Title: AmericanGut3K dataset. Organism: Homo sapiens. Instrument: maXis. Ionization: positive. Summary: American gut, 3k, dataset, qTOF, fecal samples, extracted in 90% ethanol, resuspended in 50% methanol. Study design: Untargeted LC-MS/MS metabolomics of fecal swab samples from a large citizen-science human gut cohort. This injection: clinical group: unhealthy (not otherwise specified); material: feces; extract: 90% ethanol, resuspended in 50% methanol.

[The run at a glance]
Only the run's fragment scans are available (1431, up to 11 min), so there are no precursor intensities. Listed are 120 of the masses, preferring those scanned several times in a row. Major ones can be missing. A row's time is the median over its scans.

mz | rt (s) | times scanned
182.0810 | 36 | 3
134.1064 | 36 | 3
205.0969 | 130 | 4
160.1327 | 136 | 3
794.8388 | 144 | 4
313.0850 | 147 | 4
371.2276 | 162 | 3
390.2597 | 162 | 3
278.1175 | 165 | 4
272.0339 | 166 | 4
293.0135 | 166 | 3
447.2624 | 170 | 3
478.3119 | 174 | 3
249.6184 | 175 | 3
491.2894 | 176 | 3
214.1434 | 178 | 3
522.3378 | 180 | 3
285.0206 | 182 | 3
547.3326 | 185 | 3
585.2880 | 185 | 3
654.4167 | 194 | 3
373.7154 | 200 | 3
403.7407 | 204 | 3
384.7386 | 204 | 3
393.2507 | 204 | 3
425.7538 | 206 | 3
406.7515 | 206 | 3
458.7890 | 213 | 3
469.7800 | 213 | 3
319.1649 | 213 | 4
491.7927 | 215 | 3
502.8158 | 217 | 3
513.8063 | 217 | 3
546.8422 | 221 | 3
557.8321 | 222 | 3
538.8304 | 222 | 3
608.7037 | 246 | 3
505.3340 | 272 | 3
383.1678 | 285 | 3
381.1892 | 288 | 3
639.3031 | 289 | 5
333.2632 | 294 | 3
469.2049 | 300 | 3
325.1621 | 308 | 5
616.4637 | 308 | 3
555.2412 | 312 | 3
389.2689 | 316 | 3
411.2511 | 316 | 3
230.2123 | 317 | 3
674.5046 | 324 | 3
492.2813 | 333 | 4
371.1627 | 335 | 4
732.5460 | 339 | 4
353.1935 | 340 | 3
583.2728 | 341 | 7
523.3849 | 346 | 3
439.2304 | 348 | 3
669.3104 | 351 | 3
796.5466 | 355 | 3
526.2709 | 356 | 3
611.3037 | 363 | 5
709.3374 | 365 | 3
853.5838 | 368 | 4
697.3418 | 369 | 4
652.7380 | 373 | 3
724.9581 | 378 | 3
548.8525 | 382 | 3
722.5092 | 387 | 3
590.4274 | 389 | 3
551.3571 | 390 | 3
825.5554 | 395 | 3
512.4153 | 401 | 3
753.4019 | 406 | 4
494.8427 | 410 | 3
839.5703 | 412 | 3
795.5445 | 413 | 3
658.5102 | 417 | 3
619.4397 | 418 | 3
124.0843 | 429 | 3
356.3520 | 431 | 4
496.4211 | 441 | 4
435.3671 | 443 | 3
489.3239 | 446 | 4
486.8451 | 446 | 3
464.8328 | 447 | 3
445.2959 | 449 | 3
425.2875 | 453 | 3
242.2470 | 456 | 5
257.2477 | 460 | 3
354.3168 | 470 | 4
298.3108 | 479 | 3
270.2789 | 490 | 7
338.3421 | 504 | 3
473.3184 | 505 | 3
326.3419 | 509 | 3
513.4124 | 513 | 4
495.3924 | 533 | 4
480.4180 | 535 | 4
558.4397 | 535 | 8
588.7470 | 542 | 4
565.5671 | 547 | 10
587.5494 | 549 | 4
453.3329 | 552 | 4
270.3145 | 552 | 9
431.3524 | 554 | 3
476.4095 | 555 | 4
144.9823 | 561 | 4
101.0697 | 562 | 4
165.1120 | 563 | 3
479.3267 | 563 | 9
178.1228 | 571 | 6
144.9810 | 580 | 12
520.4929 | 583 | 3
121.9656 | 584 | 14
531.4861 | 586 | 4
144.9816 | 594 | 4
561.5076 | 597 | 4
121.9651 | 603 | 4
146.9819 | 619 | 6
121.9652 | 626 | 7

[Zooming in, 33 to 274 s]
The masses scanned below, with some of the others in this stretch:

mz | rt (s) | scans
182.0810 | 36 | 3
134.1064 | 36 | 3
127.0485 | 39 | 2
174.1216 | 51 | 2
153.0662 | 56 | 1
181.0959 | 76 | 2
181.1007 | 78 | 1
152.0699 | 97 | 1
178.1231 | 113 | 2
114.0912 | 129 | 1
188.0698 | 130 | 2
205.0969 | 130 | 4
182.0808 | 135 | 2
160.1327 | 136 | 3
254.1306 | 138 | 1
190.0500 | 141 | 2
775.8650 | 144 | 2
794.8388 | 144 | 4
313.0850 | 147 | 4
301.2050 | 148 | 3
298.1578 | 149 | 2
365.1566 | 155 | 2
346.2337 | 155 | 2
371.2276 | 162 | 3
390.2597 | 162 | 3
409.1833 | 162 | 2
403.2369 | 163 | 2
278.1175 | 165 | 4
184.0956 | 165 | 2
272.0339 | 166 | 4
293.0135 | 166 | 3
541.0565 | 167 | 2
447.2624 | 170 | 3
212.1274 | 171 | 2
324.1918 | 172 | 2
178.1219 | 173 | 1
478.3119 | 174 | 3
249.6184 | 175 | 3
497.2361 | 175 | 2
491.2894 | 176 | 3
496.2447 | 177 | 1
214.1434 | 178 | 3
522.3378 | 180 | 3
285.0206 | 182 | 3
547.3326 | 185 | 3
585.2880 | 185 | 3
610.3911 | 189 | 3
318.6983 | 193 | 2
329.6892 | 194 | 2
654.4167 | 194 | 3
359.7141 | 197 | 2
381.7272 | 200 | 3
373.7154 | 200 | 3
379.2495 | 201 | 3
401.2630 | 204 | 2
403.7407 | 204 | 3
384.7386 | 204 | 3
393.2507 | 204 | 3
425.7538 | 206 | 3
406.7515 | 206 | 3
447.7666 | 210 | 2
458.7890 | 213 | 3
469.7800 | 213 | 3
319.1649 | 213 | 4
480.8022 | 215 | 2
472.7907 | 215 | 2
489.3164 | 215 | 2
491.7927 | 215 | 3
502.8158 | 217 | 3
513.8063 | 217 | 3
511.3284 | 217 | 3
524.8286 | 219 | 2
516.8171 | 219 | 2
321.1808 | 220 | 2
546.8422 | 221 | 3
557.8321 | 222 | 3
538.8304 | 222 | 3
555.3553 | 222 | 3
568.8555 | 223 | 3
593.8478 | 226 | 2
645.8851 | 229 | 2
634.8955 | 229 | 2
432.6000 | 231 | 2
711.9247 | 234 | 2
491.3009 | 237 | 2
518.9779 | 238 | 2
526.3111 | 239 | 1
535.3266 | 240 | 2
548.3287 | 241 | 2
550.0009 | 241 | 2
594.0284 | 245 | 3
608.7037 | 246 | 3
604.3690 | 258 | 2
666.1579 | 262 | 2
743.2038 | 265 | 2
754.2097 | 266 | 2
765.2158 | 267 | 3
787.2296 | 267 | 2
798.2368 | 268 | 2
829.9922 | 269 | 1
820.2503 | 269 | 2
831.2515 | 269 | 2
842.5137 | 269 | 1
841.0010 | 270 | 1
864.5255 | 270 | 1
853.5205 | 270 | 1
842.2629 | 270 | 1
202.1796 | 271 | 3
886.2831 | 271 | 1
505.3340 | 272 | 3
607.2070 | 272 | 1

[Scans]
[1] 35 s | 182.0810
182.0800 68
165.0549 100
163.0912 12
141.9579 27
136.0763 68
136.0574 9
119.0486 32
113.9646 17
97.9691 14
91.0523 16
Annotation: [M+H]+ of C9H11NO3, probably Tyrosine, NC(Cc1ccc(O)cc1)C(=O)O. This scan alone may not settle the call.
Peak formulas, by exact mass:
  182.0800 precursor
  165.0549 C9H9O3+
  136.0763 C8H10NO+ tyrosine immonium
  119.0486 C8H7O+
Possible structures for C9H11NO3 [M+H]+ (probability):
  Tyrosine, NC(Cc1ccc(O)cc1)C(=O)O (77%)
  something else (23%)

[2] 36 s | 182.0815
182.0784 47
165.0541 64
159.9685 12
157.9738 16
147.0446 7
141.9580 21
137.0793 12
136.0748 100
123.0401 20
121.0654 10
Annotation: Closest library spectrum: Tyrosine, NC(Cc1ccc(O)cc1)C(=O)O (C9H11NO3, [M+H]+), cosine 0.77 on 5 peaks; too weak to name it. Candidate ion formulas, none certain: C9H12NO3+ 0.92. If right, neutral C9H11NO3, [M+H]+. Under C9H12NO3+: fragments: 165.0541 C9H9O3+, 147.0446 C9H7O2+, 136.0748 C8H10NO+, 121.0654 C8H9O+. Losses from the precursor: NH3 to 165.0541, CH2O2 to 136.0748.

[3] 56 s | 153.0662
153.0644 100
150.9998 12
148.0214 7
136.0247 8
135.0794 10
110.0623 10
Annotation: Best ion formula, uncertain: C7H9N2O2+.

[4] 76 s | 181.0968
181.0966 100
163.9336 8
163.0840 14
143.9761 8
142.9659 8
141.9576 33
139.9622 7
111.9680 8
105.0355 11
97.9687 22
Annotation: Best ion formula, uncertain: C9H13N2O2+. This scan alone may not settle the call.

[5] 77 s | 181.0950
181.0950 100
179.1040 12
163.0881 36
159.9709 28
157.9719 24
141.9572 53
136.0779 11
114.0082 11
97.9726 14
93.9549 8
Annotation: Best ion formula, uncertain: C7H14N2NaO2+. This ion alone may not settle the call. Much of the strong signal is not assigned to this ion.

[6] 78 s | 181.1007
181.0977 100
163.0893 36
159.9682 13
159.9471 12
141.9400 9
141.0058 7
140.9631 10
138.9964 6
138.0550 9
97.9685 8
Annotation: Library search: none. No formula scored well. Losses from the precursor: H2O to 163.0893.

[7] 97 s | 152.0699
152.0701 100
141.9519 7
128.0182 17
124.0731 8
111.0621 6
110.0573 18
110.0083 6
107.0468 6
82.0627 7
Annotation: The ion is C8H10NO2+. This scan alone may not settle the call.

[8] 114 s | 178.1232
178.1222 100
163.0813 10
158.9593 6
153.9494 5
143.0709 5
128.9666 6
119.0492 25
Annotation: The ion is C11H16NO+. This scan alone may not settle the call.

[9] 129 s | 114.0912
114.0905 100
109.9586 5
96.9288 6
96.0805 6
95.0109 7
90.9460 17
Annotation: Ion C6H12NO+, likely [M+H]+ of C6H11NO; structure open.

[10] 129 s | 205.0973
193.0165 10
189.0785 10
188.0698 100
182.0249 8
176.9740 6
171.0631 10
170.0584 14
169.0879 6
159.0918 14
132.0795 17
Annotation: [M+H]+ of C11H12N2O2, probably Tryptophan, NC(Cc1c[nH]c2ccccc12)C(=O)O. This scan alone may not settle the call.
Peak formulas, by exact mass:
  188.0698 C11H10NO2+
  159.0918 C10H11N2+ tryptophan immonium
  132.0795 C9H10N+ (*Cc1c[nH]c2ccccc12)
Possible structures for C11H12N2O2 [M+H]+ (probability):
  Tryptophan, NC(Cc1c[nH]c2ccccc12)C(=O)O (79%)
  something else (21%)

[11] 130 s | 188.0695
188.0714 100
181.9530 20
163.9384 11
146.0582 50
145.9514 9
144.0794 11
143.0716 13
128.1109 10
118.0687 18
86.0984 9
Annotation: Comes out with scan 10, and together they fit one molecule, C11H12N2O2, as [M+H]+ there and [M+H-NH3]+ here. So this ion is probably C11H10NO2+.

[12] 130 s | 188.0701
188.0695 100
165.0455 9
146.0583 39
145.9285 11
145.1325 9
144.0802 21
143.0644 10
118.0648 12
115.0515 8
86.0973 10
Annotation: Comes out with scan 10, and the two masses fit one molecule, C11H12N2O2, as [M+H]+ there and [M+H-NH3]+ here. So this ion is probably C11H10NO2+.

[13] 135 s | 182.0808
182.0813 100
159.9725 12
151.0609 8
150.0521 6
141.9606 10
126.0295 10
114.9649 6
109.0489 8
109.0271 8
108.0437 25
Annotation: Ion C9H12NO3+, likely [M+H]+ of C9H11NO3; structure open.

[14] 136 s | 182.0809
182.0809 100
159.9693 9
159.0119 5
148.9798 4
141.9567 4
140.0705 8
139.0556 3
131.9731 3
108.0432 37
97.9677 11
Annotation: Ion C9H12NO3+, likely [M+H]+ of C9H11NO3; structure open. This scan alone may not settle the call.
Peak formulas, by exact mass:
  182.0809 precursor
  140.0705 C7H10NO2+
  108.0432 C6H6NO+

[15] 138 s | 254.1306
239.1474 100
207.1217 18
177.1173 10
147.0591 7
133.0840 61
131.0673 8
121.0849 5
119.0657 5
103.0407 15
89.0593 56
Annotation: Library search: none. No formula scored well.

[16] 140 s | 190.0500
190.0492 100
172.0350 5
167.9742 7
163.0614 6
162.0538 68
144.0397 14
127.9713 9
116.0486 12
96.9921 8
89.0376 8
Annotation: [M+H]+ of C10H7NO3, probably Kynurenic acid, O=C(O)c1cc(=O)c2ccccc2[nH]1. Likely class: Quinolines and derivatives.
Peak formulas, by exact mass:
  190.0492 precursor
  162.0538 C9H8NO2+
  116.0486 C8H6N+
  96.9921 C4HO3+
  89.0376 C7H5+
Possible structures for C10H7NO3 [M+H]+ (probability):
  Kynurenic acid, O=C(O)c1cc(=O)c2ccccc2[nH]1 (77%)
  8-hydroxy-2-quinolinecarboxylic acid, O=C(O)c1ccc2cccc(O)c2n1 (5%)
  something else (18%)

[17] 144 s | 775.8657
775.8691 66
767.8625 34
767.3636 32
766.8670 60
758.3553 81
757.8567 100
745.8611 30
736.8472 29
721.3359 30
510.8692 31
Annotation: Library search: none. No formula scored well. Losses from the precursor: H2O to 757.8567.

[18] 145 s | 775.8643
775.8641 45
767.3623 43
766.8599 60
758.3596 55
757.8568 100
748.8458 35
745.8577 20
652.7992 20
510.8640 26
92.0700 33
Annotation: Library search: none. No formula scored well. Small ions: 92.0700 C3H10NO2+.

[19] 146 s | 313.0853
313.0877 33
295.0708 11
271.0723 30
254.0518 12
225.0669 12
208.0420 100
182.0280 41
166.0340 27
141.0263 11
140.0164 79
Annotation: Tentatively Acetaminophen mercapturate, CC(=O)Nc1ccc(O)c(SCC(NC(C)=O)C(=O)O)c1 (C13H16N2O5S, [M+H]+). This scan alone may not settle the call.
Peak formulas, by exact mass:
  313.0877 precursor
  208.0420 C10H10NO2S+
  140.0164 C6H6NOS+
Possible structures for C13H16N2O5S [M+H]+ (probability):
  Acetaminophen mercapturate, CC(=O)Nc1ccc(O)c(SCC(NC(C)=O)C(=O)O)c1 (68%)
  something else (32%)

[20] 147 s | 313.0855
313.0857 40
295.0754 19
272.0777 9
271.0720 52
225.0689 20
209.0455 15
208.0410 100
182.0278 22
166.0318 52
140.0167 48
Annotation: [M+H]+ of C13H16N2O5S, probably Acetaminophen mercapturate, CC(=O)Nc1ccc(O)c(SCC(NC(C)=O)C(=O)O)c1.
Peak formulas, by exact mass:
  313.0857 precursor
  295.0754 C13H15N2O4S+
  225.0689 C10H13N2O2S+
  208.0410 C10H10NO2S+
  182.0278 C8H8NO2S+ (*Sc1cc(NC(C)=O)ccc1O)
  166.0318 C8H8NOS+
  140.0167 C6H6NOS+
Possible structures for C13H16N2O5S [M+H]+ (probability):
  Acetaminophen mercapturate, CC(=O)Nc1ccc(O)c(SCC(NC(C)=O)C(=O)O)c1 (73%)
  something else (27%)

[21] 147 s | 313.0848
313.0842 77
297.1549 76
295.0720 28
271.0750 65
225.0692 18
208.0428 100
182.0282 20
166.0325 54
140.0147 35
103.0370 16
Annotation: [M+H]+ of C13H16N2O5S, probably Acetaminophen mercapturate, CC(=O)Nc1ccc(O)c(SCC(NC(C)=O)C(=O)O)c1.
Peak formulas, by exact mass:
  313.0842 precursor
  271.0750 C11H15N2O4S+
  225.0692 C10H13N2O2S+
  208.0428 C10H10NO2S+
  166.0325 C8H8NOS+
Possible structures for C13H16N2O5S [M+H]+ (probability):
  Acetaminophen mercapturate, CC(=O)Nc1ccc(O)c(SCC(NC(C)=O)C(=O)O)c1 (71%)
  something else (29%)

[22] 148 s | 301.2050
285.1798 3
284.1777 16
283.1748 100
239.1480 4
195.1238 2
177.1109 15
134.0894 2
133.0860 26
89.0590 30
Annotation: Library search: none. No formula scored well. Small ions: 89.0590 C4H9O2+. Possible markers: 89.0590 (polyethylene glycol unit).

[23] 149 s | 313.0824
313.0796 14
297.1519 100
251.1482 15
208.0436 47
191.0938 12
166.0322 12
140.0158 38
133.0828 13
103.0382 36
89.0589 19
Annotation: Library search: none. No formula scored well. Small ions: 103.0382 C4H7O3+, 89.0589 C4H9O2+. Possible markers: 89.0589 (polyethylene glycol unit).

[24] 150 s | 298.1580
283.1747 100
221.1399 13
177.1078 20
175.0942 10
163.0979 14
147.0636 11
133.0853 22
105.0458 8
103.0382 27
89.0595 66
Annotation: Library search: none. No formula scored well. Small ions: 89.0595 C4H9O2+. Possible markers: 89.0595 (polyethylene glycol unit).

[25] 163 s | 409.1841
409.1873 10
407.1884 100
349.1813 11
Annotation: Best ion formula, uncertain: C16H34KO9+. This ion alone may not settle the call. Much of the strong signal is not assigned to this ion.

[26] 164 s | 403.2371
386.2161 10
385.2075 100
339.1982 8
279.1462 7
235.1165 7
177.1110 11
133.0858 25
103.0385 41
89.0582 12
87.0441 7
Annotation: Likely magnesium adduct ion: MgC14H36N4O6Na+.

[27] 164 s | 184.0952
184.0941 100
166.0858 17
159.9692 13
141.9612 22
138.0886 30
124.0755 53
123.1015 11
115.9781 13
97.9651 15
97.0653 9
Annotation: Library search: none. No formula scored well. Losses from the precursor: CH2O2 to 138.0886.

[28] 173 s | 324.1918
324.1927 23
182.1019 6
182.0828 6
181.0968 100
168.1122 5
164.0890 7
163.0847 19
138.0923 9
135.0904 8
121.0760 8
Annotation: Ion C16H26N3O4+, likely [M+H]+ of C16H25N3O4; structure open.
Peak formulas, by exact mass:
  324.1927 precursor
  181.0968 C9H13N2O2+
  168.1122 C8H14N3O+
  135.0904 C8H11N2+
  121.0760 C7H9N2+

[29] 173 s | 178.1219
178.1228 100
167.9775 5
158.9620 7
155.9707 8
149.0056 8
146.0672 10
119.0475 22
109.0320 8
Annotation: Best ion formula, uncertain: C11H16NO+.

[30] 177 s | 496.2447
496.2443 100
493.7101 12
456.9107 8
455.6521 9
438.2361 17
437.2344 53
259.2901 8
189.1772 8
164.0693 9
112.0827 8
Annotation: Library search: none. No formula scored well.

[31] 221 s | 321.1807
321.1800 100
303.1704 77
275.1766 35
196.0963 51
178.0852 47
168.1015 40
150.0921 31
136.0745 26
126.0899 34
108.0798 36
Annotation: Ion C17H25N2O4+, likely [M+H]+ of C17H24N2O4; structure open.
Peak formulas, by exact mass:
  321.1800 precursor
  303.1704 C17H23N2O3+
  196.0963 C10H14NO3+
  178.0852 C10H12NO2+
  168.1015 C9H14NO2+
  150.0921 C9H12NO+
  136.0745 C8H10NO+
  108.0798 C7H10N+

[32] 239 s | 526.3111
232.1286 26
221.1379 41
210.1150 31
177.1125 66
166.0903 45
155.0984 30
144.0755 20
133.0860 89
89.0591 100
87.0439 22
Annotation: Best ion formula, uncertain: C29H45NNaO6+. This ion alone may not settle the call.
Peak formulas, by exact mass:
  87.0439 C4H7O2+

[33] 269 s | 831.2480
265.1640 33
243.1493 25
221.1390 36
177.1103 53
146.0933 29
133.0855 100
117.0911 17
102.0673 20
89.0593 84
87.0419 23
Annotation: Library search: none. No formula scored well. Small ions: 117.0911 C6H13O2+, 89.0593 C4H9O2+. Possible markers: 89.0593 (polyethylene glycol unit).

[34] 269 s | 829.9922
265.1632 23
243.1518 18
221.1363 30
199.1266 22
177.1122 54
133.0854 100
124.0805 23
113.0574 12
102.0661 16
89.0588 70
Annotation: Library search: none. No formula scored well. Small ions: 89.0588 C4H9O2+. Possible markers: 89.0588 (polyethylene glycol unit).

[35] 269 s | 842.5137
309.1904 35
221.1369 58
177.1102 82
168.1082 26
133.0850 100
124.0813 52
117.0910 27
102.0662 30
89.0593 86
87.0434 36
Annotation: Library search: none. No formula scored well. Small ions: 89.0593 C4H9O2+, 87.0434 C4H7O2+. Possible markers: 89.0593 (polyethylene glycol unit).

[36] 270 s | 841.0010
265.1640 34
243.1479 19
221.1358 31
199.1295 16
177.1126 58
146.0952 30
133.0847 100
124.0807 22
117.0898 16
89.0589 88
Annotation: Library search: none. No formula scored well. Small ions: 89.0589 C4H9O2+. Possible markers: 89.0589 (polyethylene glycol unit).

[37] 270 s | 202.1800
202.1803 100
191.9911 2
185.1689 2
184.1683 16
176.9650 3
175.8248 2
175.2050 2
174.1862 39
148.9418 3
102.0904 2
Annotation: The ion is C11H24NO2+. This scan alone may not settle the call.

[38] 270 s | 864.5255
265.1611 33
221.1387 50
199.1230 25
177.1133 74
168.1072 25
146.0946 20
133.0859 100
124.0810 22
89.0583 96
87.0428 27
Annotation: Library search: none. No formula scored well.

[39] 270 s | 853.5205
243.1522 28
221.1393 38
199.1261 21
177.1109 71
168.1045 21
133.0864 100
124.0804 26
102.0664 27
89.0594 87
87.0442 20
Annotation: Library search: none. No formula scored well. Small ions: 89.0594 C4H9O2+, 87.0442 C4H7O2+. Possible markers: 89.0594 (polyethylene glycol unit).

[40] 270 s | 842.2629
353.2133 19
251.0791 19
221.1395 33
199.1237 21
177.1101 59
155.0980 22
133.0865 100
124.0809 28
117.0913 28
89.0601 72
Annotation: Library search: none. No formula scored well. Small ions: 117.0913 C6H13O2+, 89.0601 C4H9O2+. Possible markers: 89.0601 (polyethylene glycol unit).

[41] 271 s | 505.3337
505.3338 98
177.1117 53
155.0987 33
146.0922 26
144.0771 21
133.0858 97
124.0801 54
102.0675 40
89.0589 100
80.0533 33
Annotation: Best ion formula, uncertain: C29H46NO6+. What was isolated is the M+1 isotope of that ion.

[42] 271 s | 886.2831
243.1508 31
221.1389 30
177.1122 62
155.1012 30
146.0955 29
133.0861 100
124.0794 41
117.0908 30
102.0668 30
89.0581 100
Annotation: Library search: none. No formula scored well. Small ions: 146.0955 C10H12N+.

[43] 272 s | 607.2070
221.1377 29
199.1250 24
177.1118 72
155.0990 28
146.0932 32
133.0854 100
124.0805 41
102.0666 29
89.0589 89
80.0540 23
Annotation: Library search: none. No formula scored well. Small ions: 89.0589 C4H9O2+. Possible markers: 89.0589 (polyethylene glycol unit).

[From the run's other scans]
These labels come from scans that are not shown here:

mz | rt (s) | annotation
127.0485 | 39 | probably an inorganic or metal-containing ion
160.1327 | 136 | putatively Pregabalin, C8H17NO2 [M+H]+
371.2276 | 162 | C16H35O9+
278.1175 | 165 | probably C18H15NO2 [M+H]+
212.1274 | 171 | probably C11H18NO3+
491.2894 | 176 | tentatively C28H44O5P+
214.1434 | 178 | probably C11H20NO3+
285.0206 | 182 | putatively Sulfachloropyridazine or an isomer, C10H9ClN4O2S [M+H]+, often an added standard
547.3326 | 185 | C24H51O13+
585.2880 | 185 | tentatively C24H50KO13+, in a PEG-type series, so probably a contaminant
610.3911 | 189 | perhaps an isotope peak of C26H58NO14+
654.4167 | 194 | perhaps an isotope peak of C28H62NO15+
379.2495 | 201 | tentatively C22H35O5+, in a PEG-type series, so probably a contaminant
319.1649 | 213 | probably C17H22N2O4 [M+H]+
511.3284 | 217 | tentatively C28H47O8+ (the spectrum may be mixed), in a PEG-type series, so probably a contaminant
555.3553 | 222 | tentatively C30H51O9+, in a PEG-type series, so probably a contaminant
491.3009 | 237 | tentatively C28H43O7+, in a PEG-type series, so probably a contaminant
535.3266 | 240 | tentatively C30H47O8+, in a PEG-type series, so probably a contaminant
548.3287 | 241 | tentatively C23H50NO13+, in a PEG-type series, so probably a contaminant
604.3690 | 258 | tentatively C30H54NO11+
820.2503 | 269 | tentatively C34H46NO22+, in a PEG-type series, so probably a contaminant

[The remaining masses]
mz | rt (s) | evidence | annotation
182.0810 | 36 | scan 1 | likely Tyrosine, C9H11NO3 [M+H]+
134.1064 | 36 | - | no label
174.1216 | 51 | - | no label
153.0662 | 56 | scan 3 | tentatively C7H9N2O2+
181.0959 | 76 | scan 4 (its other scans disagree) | tentatively C9H13N2O2+
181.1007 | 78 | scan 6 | no label
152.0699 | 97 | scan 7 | probably C8H10NO2+
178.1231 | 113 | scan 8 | probably C11H16NO+
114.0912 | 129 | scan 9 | probably C6H11NO [M+H]+
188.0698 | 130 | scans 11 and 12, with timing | probably [M+H-NH3]+ of the molecule that gives 205.0969 (likely Tryptophan)
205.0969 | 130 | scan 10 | likely Tryptophan, C11H12N2O2 [M+H]+
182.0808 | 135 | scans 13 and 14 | probably C9H11NO3 [M+H]+
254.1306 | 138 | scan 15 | no label
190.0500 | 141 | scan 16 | likely Kynurenic acid, C10H7NO3 [M+H]+
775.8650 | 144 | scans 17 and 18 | no label
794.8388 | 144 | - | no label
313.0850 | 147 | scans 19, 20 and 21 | likely Acetaminophen mercapturate, C13H16N2O5S [M+H]+
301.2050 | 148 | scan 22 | no label
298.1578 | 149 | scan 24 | no label
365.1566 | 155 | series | likely an ethoxylated polymer, one of a series with steps of C2H4O
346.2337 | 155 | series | likely an ethoxylated polymer, one of a series with steps of C2H4O
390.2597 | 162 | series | likely an ethoxylated polymer, one of a series with steps of C2H4O
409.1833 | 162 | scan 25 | tentatively C16H34KO9+ (the spectrum may be mixed), in a PEG-type series, so probably a contaminant
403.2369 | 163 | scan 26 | probably a magnesium adduct ion
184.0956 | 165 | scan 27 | no label
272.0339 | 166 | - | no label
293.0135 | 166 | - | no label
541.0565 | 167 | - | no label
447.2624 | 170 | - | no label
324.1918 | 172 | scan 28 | probably C16H25N3O4 [M+H]+
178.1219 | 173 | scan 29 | tentatively C11H16NO+
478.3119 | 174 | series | likely an ethoxylated polymer, one of a series with steps of C2H4O
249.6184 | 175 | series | likely an ethoxylated polymer, one of a series with steps of C2H4O
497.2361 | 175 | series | likely an ethoxylated polymer, one of a series with steps of C2H4O
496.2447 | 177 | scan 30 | no label
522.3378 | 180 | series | likely an ethoxylated polymer, one of a series with steps of C2H4O
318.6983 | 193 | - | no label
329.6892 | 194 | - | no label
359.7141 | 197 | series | likely an ethoxylated polymer, one of a series with steps of C2H4O
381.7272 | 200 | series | likely an ethoxylated polymer, one of a series with steps of C2H4O
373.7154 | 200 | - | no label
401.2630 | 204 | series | likely an ethoxylated polymer, one of a series with steps of C2H4O
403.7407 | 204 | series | likely an ethoxylated polymer, one of a series with steps of C2H4O
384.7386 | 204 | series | likely an ethoxylated polymer, one of a series with steps of C2H4O
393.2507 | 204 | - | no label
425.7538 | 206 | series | likely an ethoxylated polymer, one of a series with steps of C2H4O
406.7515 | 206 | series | likely an ethoxylated polymer, one of a series with steps of C2H4O
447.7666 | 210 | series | likely an ethoxylated polymer, one of a series with steps of C2H4O
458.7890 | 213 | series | likely an ethoxylated polymer, one of a series with steps of C2H4O
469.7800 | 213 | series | likely an ethoxylated polymer, one of a series with steps of C2H4O
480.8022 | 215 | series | likely an ethoxylated polymer, one of a series with steps of C2H4O
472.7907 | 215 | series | likely an ethoxylated polymer, one of a series with steps of C2H4O
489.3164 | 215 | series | likely an ethoxylated polymer, one of a series with steps of C2H4O
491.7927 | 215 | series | likely an ethoxylated polymer, one of a series with steps of C2H4O
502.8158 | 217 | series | likely an ethoxylated polymer, one of a series with steps of C2H4O
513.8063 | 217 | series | likely an ethoxylated polymer, one of a series with steps of C2H4O
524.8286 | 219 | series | likely an ethoxylated polymer, one of a series with steps of C2H4O
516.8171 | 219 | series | likely an ethoxylated polymer, one of a series with steps of C2H4O
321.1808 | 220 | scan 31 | probably C17H24N2O4 [M+H]+
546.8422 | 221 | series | likely an ethoxylated polymer, one of a series with steps of C2H4O
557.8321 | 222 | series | likely an ethoxylated polymer, one of a series with steps of C2H4O
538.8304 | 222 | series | likely an ethoxylated polymer, one of a series with steps of C2H4O
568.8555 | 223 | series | likely an ethoxylated polymer, one of a series with steps of C2H4O
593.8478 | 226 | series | likely an ethoxylated polymer, one of a series with steps of C2H4O
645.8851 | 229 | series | likely an ethoxylated polymer, one of a series with steps of C2H4O
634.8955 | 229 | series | likely an ethoxylated polymer, one of a series with steps of C2H4O
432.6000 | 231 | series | likely an ethoxylated polymer, one of a series with steps of C2H4O
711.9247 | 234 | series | likely an ethoxylated polymer, one of a series with steps of C2H4O
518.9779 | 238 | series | likely an ethoxylated polymer, one of a series with steps of C2H4O
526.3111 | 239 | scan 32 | tentatively C29H45NNaO6+
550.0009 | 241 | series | likely an ethoxylated polymer, one of a series with steps of C2H4O
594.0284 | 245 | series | likely an ethoxylated polymer, one of a series with steps of C2H4O
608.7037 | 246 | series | likely an ethoxylated polymer, one of a series with steps of C2H4O
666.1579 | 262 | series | likely an ethoxylated polymer, one of a series with steps of C2H4O
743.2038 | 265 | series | likely an ethoxylated polymer, one of a series with steps of C2H4O
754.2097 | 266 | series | likely an ethoxylated polymer, one of a series with steps of C2H4O
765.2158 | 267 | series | likely an ethoxylated polymer, one of a series with steps of C2H4O
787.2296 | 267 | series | likely an ethoxylated polymer, one of a series with steps of C2H4O
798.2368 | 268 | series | likely an ethoxylated polymer, one of a series with steps of C2H4O
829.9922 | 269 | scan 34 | no label
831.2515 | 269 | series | likely an ethoxylated polymer, one of a series with steps of C2H4O
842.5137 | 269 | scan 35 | no label
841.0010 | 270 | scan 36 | no label
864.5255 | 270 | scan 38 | no label
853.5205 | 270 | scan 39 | no label
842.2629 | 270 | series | likely an ethoxylated polymer, one of a series with steps of C2H4O
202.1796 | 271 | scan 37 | probably C11H24NO2+
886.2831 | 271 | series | likely an ethoxylated polymer, one of a series with steps of C2H4O
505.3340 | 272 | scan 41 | perhaps an isotope peak of C29H46NO6+
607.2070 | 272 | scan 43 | no label

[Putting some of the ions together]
- At 130 s, 2 masses probably come from one molecule, likely Tryptophan (C11H12N2O2): 205.0969 [M+H]+ and 188.0698 [M+H-NH3]+.